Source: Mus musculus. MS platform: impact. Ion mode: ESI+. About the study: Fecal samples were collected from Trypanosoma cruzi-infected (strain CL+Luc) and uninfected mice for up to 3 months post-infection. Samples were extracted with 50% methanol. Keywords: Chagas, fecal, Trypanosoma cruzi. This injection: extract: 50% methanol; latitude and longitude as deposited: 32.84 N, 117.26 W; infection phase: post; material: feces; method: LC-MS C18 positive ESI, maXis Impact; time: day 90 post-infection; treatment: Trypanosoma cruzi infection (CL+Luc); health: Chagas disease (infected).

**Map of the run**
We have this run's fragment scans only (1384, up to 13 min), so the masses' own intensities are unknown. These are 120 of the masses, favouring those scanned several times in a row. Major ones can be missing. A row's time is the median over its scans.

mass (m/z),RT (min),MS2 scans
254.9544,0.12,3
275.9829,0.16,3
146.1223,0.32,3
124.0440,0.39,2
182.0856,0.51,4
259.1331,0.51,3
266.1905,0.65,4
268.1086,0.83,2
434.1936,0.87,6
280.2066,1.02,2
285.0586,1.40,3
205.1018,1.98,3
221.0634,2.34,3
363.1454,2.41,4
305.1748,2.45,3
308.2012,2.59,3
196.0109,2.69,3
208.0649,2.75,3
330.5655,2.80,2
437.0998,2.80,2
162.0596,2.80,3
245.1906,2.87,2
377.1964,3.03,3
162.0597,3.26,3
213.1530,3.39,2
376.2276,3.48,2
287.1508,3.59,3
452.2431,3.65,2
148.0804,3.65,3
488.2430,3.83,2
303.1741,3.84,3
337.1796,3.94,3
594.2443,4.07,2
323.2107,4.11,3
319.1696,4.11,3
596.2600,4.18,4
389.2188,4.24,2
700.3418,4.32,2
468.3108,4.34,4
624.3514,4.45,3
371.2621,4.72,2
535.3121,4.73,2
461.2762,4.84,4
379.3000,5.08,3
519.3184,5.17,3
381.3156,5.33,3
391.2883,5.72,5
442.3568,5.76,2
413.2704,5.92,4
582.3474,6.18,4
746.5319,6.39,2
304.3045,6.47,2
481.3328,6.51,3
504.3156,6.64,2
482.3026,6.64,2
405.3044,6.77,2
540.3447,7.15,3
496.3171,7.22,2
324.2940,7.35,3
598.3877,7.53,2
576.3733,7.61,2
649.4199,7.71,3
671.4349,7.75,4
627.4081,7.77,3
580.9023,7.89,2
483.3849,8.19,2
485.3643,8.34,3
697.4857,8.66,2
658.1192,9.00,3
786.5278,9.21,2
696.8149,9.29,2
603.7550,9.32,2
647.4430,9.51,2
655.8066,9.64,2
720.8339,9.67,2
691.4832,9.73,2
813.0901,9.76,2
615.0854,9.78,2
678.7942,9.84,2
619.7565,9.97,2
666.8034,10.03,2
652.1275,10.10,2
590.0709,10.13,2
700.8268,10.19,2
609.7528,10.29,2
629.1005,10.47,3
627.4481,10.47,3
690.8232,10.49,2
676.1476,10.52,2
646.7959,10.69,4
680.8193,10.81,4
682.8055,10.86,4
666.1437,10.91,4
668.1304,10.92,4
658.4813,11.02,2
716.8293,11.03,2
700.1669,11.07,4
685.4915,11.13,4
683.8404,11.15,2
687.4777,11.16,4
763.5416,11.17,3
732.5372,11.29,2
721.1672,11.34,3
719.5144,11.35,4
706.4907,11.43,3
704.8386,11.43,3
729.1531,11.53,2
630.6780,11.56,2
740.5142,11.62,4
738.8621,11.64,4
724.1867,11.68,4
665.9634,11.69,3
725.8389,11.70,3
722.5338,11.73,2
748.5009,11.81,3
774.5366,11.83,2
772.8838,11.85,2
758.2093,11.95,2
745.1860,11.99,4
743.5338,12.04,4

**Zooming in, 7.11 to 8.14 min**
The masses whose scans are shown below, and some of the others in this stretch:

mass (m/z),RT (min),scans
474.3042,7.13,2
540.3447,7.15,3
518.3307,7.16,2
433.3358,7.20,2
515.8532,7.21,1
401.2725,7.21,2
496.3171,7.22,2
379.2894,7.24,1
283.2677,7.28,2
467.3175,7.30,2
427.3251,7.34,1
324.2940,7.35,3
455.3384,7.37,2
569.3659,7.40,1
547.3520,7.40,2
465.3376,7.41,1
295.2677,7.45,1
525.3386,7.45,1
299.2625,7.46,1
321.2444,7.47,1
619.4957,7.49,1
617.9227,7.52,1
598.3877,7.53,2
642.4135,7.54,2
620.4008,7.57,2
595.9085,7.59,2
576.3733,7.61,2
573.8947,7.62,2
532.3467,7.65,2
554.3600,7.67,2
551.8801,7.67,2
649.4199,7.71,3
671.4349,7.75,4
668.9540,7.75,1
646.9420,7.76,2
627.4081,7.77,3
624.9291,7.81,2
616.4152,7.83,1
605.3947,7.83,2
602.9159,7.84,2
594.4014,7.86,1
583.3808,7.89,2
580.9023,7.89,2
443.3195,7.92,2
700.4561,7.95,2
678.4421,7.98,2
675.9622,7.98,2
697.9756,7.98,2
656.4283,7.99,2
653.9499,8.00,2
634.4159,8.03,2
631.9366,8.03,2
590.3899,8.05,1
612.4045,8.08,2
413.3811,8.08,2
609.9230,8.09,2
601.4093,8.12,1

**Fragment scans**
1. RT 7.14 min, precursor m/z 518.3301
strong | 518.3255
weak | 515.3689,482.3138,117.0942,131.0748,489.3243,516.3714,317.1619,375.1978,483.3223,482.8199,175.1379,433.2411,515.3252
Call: Ion formula probably C26H49NO7P+. A better scan would help confirm this.

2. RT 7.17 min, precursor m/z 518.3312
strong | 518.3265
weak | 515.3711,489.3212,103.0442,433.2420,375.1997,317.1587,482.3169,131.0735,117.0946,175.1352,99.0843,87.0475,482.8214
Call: Ion formula probably C26H49NO7P+. A better scan would help confirm this.

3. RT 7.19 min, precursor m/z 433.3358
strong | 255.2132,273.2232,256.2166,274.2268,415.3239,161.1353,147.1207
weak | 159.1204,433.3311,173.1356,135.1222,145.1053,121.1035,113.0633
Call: Ion formula probably C27H45O4+. A better scan would help confirm this. Confidence 0.89.
Assigned peaks: m/z 255.2132 C19H27+; m/z 273.2232 C19H29O+; m/z 415.3239 C27H43O3+ loss of H2O; m/z 433.3311 precursor
Chance of each structure for C27H44O4 [M+H]+: CC1COC(C2(O)OC3CC4C5CCC6CC(O)CCC6(C)C5CCC4(C)C3C2C)C1 0.17; CC1COC2(OC3CC4C5CCC6CC(O)CCC6(C)C5CCC4(C)C3C2C)C(O)C1 0.04; Barbourgenin, CC1C2C(CC3C4CCC5CC(O)CCC5(C)C4CCC32C)OC12CCC(CO)CO2 0.04; not listed 0.75

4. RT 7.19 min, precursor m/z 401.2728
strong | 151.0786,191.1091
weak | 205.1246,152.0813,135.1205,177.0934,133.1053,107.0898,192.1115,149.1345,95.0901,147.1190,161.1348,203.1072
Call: Ion formula probably C25H37O4+. A better scan would help confirm this. Some main peaks are unassigned, so the spectrum may be mixed.

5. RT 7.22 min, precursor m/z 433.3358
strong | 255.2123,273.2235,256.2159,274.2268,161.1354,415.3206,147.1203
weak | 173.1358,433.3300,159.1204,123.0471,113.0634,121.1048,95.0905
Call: Ion formula probably C27H45O4+. A better scan would help confirm this. Confidence 0.89.
Assigned peaks: m/z 255.2123 C19H27+; m/z 273.2235 C19H29O+; m/z 415.3206 C27H43O3+ loss of H2O; m/z 433.3300 precursor
Chance of each structure for C27H44O4 [M+H]+: CC1COC(C2(O)OC3CC4C5CCC6CC(O)CCC6(C)C5CCC4(C)C3C2C)C1 0.17; CC1COC2(OC3CC4C5CCC6CC(O)CCC6(C)C5CCC4(C)C3C2C)C(O)C1 0.04; Barbourgenin, CC1C2C(CC3C4CCC5CC(O)CCC5(C)C4CCC32C)OC12CCC(CO)CO2 0.04; not listed 0.75

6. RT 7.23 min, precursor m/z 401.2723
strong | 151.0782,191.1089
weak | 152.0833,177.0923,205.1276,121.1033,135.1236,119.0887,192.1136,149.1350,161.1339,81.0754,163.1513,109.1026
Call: Ion formula probably C25H37O4+. Some main peaks are unassigned, so the spectrum may be mixed.

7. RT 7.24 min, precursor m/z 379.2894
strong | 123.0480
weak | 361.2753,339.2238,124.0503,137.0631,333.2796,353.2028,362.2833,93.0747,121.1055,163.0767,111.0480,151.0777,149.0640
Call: Ion formula probably C23H39O4+. A better scan would help confirm this. Some main peaks are unassigned, so the spectrum may be mixed.

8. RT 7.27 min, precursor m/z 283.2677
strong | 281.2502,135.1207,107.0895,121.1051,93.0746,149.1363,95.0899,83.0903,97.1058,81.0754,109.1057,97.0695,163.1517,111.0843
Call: Ion formula probably C18H35O2+. Some main peaks are unassigned, so the spectrum may be mixed.

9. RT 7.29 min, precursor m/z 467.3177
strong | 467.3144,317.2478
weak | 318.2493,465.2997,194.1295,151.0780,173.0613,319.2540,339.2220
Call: Ion formula probably C28H44NaO4+. A better scan would help confirm this. Confidence 0.78.

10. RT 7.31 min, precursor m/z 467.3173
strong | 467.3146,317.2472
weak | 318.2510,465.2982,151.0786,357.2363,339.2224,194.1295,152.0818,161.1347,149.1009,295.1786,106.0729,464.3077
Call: Ion formula probably C28H44NaO4+. A better scan would help confirm this. Confidence 0.75.

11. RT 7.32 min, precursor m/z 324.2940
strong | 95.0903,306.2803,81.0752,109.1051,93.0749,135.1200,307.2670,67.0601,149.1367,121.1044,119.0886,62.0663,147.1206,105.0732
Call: Ion formula probably C20H38NO2+. A better scan would help confirm this. Some main peaks are unassigned, so the spectrum may be mixed.

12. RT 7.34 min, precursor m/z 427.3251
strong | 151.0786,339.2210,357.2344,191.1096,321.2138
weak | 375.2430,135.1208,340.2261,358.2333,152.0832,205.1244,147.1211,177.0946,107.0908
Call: Ion formula probably C28H43O3+. Some main peaks are unassigned, so the spectrum may be mixed.

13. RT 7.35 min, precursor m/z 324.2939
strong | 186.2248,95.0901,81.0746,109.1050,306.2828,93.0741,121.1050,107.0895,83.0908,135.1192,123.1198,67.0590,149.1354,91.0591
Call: Ion formula C20H38NO2+; adduct and structure open. Some main peaks are unassigned, so the spectrum may be mixed.

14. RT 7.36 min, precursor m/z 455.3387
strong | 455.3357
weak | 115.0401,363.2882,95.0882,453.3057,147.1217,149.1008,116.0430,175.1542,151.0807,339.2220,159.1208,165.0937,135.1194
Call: Ion C24H48NaO6+, likely [M+Na]+ of C24H48O6; structure open. A better scan would help confirm this. Confidence 0.81.
Assigned peaks: m/z 115.0401 C5H7O3+; m/z 455.3357 precursor

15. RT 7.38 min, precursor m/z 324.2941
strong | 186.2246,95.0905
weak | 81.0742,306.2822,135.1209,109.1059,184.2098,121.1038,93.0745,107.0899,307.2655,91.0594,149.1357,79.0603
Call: Ion formula C20H38NO2+; adduct and structure open. Some main peaks are unassigned, so the spectrum may be mixed.

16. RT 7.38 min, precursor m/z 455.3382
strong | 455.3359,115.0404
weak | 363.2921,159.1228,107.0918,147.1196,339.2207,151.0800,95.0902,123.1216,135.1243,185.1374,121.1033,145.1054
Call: Ion C24H48NaO6+, likely [M+Na]+ of C24H48O6; structure open. A better scan would help confirm this. Confidence 0.80.
Assigned peaks: m/z 115.0404 C5H7O3+; m/z 121.1033 C9H13+; m/z 455.3359 precursor

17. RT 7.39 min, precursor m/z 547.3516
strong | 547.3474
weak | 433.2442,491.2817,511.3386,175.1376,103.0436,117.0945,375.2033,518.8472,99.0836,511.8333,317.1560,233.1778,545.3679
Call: No formula scored well. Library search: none.

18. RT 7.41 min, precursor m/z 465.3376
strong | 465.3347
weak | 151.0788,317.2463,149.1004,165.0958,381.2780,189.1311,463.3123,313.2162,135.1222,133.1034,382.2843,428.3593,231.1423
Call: Ion formula probably C29H46NaO3+. Another ion of the same compound would help confirm this.

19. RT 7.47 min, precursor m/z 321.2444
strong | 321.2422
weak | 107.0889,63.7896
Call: Ion formula C20H33O3+; adduct and structure open. A better scan would help confirm this.

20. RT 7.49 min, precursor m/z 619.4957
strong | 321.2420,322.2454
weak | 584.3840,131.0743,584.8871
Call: Ion formula probably C36H68NaO6+. Confidence 0.82.

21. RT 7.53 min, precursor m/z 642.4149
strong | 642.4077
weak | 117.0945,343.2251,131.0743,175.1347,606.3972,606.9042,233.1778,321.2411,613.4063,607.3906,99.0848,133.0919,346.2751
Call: Precursor loses 2 H2O to 606.3972. No formula scored well. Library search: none.

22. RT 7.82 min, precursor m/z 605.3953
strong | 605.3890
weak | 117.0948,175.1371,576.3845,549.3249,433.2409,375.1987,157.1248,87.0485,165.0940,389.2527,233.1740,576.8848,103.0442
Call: No formula scored well. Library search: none.

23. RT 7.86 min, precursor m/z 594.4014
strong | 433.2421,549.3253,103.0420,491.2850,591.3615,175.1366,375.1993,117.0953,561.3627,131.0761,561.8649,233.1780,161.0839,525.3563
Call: No formula scored well. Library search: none.

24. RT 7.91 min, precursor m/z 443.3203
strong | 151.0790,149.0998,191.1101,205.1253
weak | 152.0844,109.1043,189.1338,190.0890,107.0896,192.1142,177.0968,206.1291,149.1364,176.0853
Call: Ion formula probably C28H43O4+. A better scan would help confirm this. Some main peaks are unassigned, so the spectrum may be mixed.

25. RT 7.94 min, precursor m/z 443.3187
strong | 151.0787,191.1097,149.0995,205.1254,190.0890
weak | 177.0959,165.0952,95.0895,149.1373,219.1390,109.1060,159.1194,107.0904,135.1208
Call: Ion formula probably C28H43O4+. A better scan would help confirm this. Some main peaks are unassigned, so the spectrum may be mixed.

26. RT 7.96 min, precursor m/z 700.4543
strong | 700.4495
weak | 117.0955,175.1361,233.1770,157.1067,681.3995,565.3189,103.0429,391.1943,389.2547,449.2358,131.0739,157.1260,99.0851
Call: No formula scored well. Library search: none.

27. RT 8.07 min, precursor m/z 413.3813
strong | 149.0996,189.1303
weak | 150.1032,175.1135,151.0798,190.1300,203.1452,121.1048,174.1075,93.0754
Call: Ion formula probably C29H49O+. A better scan would help confirm this. Some main peaks are unassigned, so the spectrum may be mixed.

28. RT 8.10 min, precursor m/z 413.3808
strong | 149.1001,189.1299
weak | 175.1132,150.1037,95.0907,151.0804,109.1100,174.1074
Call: Ion formula probably C29H49O+. A better scan would help confirm this.

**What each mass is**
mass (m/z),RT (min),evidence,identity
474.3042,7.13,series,"likely an ethoxylated polymer, one of a series with steps of C2H4O"
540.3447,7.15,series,"likely an ethoxylated polymer, one of a series with steps of C2H4O"
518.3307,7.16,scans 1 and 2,"tentatively C26H49NO7P+, in a PEG-type series, so probably a contaminant"
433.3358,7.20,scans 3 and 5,tentatively C27H45O4+
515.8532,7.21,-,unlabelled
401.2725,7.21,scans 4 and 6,tentatively C25H37O4+ (the spectrum may be mixed)
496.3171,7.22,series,"likely an ethoxylated polymer, one of a series with steps of C2H4O"
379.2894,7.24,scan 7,tentatively C23H39O4+ (the spectrum may be mixed)
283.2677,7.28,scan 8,tentatively C18H35O2+ (the spectrum may be mixed)
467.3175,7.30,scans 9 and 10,tentatively C28H44NaO4+
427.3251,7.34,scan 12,tentatively C28H43O3+ (the spectrum may be mixed)
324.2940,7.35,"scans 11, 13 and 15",tentatively C20H38NO2+ (the spectrum may be mixed)
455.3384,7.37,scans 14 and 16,probably C24H48O6 [M+Na]+
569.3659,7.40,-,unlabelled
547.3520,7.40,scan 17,unlabelled
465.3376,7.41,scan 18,tentatively C29H46NaO3+
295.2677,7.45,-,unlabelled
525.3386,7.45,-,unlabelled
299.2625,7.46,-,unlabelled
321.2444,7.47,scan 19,probably C20H33O3+
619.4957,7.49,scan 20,tentatively C36H68NaO6+
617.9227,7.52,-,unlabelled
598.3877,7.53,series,"likely an ethoxylated polymer, one of a series with steps of C2H4O"
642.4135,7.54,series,"likely an ethoxylated polymer, one of a series with steps of C2H4O"
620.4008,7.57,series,"likely an ethoxylated polymer, one of a series with steps of C2H4O"
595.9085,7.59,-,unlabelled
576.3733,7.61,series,"likely an ethoxylated polymer, one of a series with steps of C2H4O"
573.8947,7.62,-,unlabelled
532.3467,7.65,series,"likely an ethoxylated polymer, one of a series with steps of C2H4O"
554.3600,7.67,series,"likely an ethoxylated polymer, one of a series with steps of C2H4O"
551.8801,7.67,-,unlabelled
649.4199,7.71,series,"likely an ethoxylated polymer, one of a series with steps of C2H4O"
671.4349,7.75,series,"likely an ethoxylated polymer, one of a series with steps of C2H4O"
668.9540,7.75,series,"likely an ethoxylated polymer, one of a series with steps of C2H4O"
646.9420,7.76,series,"likely an ethoxylated polymer, one of a series with steps of C2H4O"
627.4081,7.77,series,"likely an ethoxylated polymer, one of a series with steps of C2H4O"
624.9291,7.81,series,"likely an ethoxylated polymer, one of a series with steps of C2H4O"
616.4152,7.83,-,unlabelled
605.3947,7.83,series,"likely an ethoxylated polymer, one of a series with steps of C2H4O"
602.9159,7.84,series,"likely an ethoxylated polymer, one of a series with steps of C2H4O"
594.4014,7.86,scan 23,unlabelled
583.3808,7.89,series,"likely an ethoxylated polymer, one of a series with steps of C2H4O"
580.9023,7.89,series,"likely an ethoxylated polymer, one of a series with steps of C2H4O"
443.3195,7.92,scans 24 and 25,tentatively C28H43O4+ (the spectrum may be mixed)
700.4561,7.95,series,"likely an ethoxylated polymer, one of a series with steps of C2H4O"
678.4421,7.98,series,"likely an ethoxylated polymer, one of a series with steps of C2H4O"
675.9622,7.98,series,"likely an ethoxylated polymer, one of a series with steps of C2H4O"
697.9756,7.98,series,"likely an ethoxylated polymer, one of a series with steps of C2H4O"
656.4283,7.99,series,"likely an ethoxylated polymer, one of a series with steps of C2H4O"
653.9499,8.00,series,"likely an ethoxylated polymer, one of a series with steps of C2H4O"
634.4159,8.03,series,"likely an ethoxylated polymer, one of a series with steps of C2H4O"
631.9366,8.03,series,"likely an ethoxylated polymer, one of a series with steps of C2H4O"
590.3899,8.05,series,"likely an ethoxylated polymer, one of a series with steps of C2H4O"
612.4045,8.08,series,"likely an ethoxylated polymer, one of a series with steps of C2H4O"
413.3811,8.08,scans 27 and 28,tentatively C29H49O+ (the spectrum may be mixed)
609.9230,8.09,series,"likely an ethoxylated polymer, one of a series with steps of C2H4O"
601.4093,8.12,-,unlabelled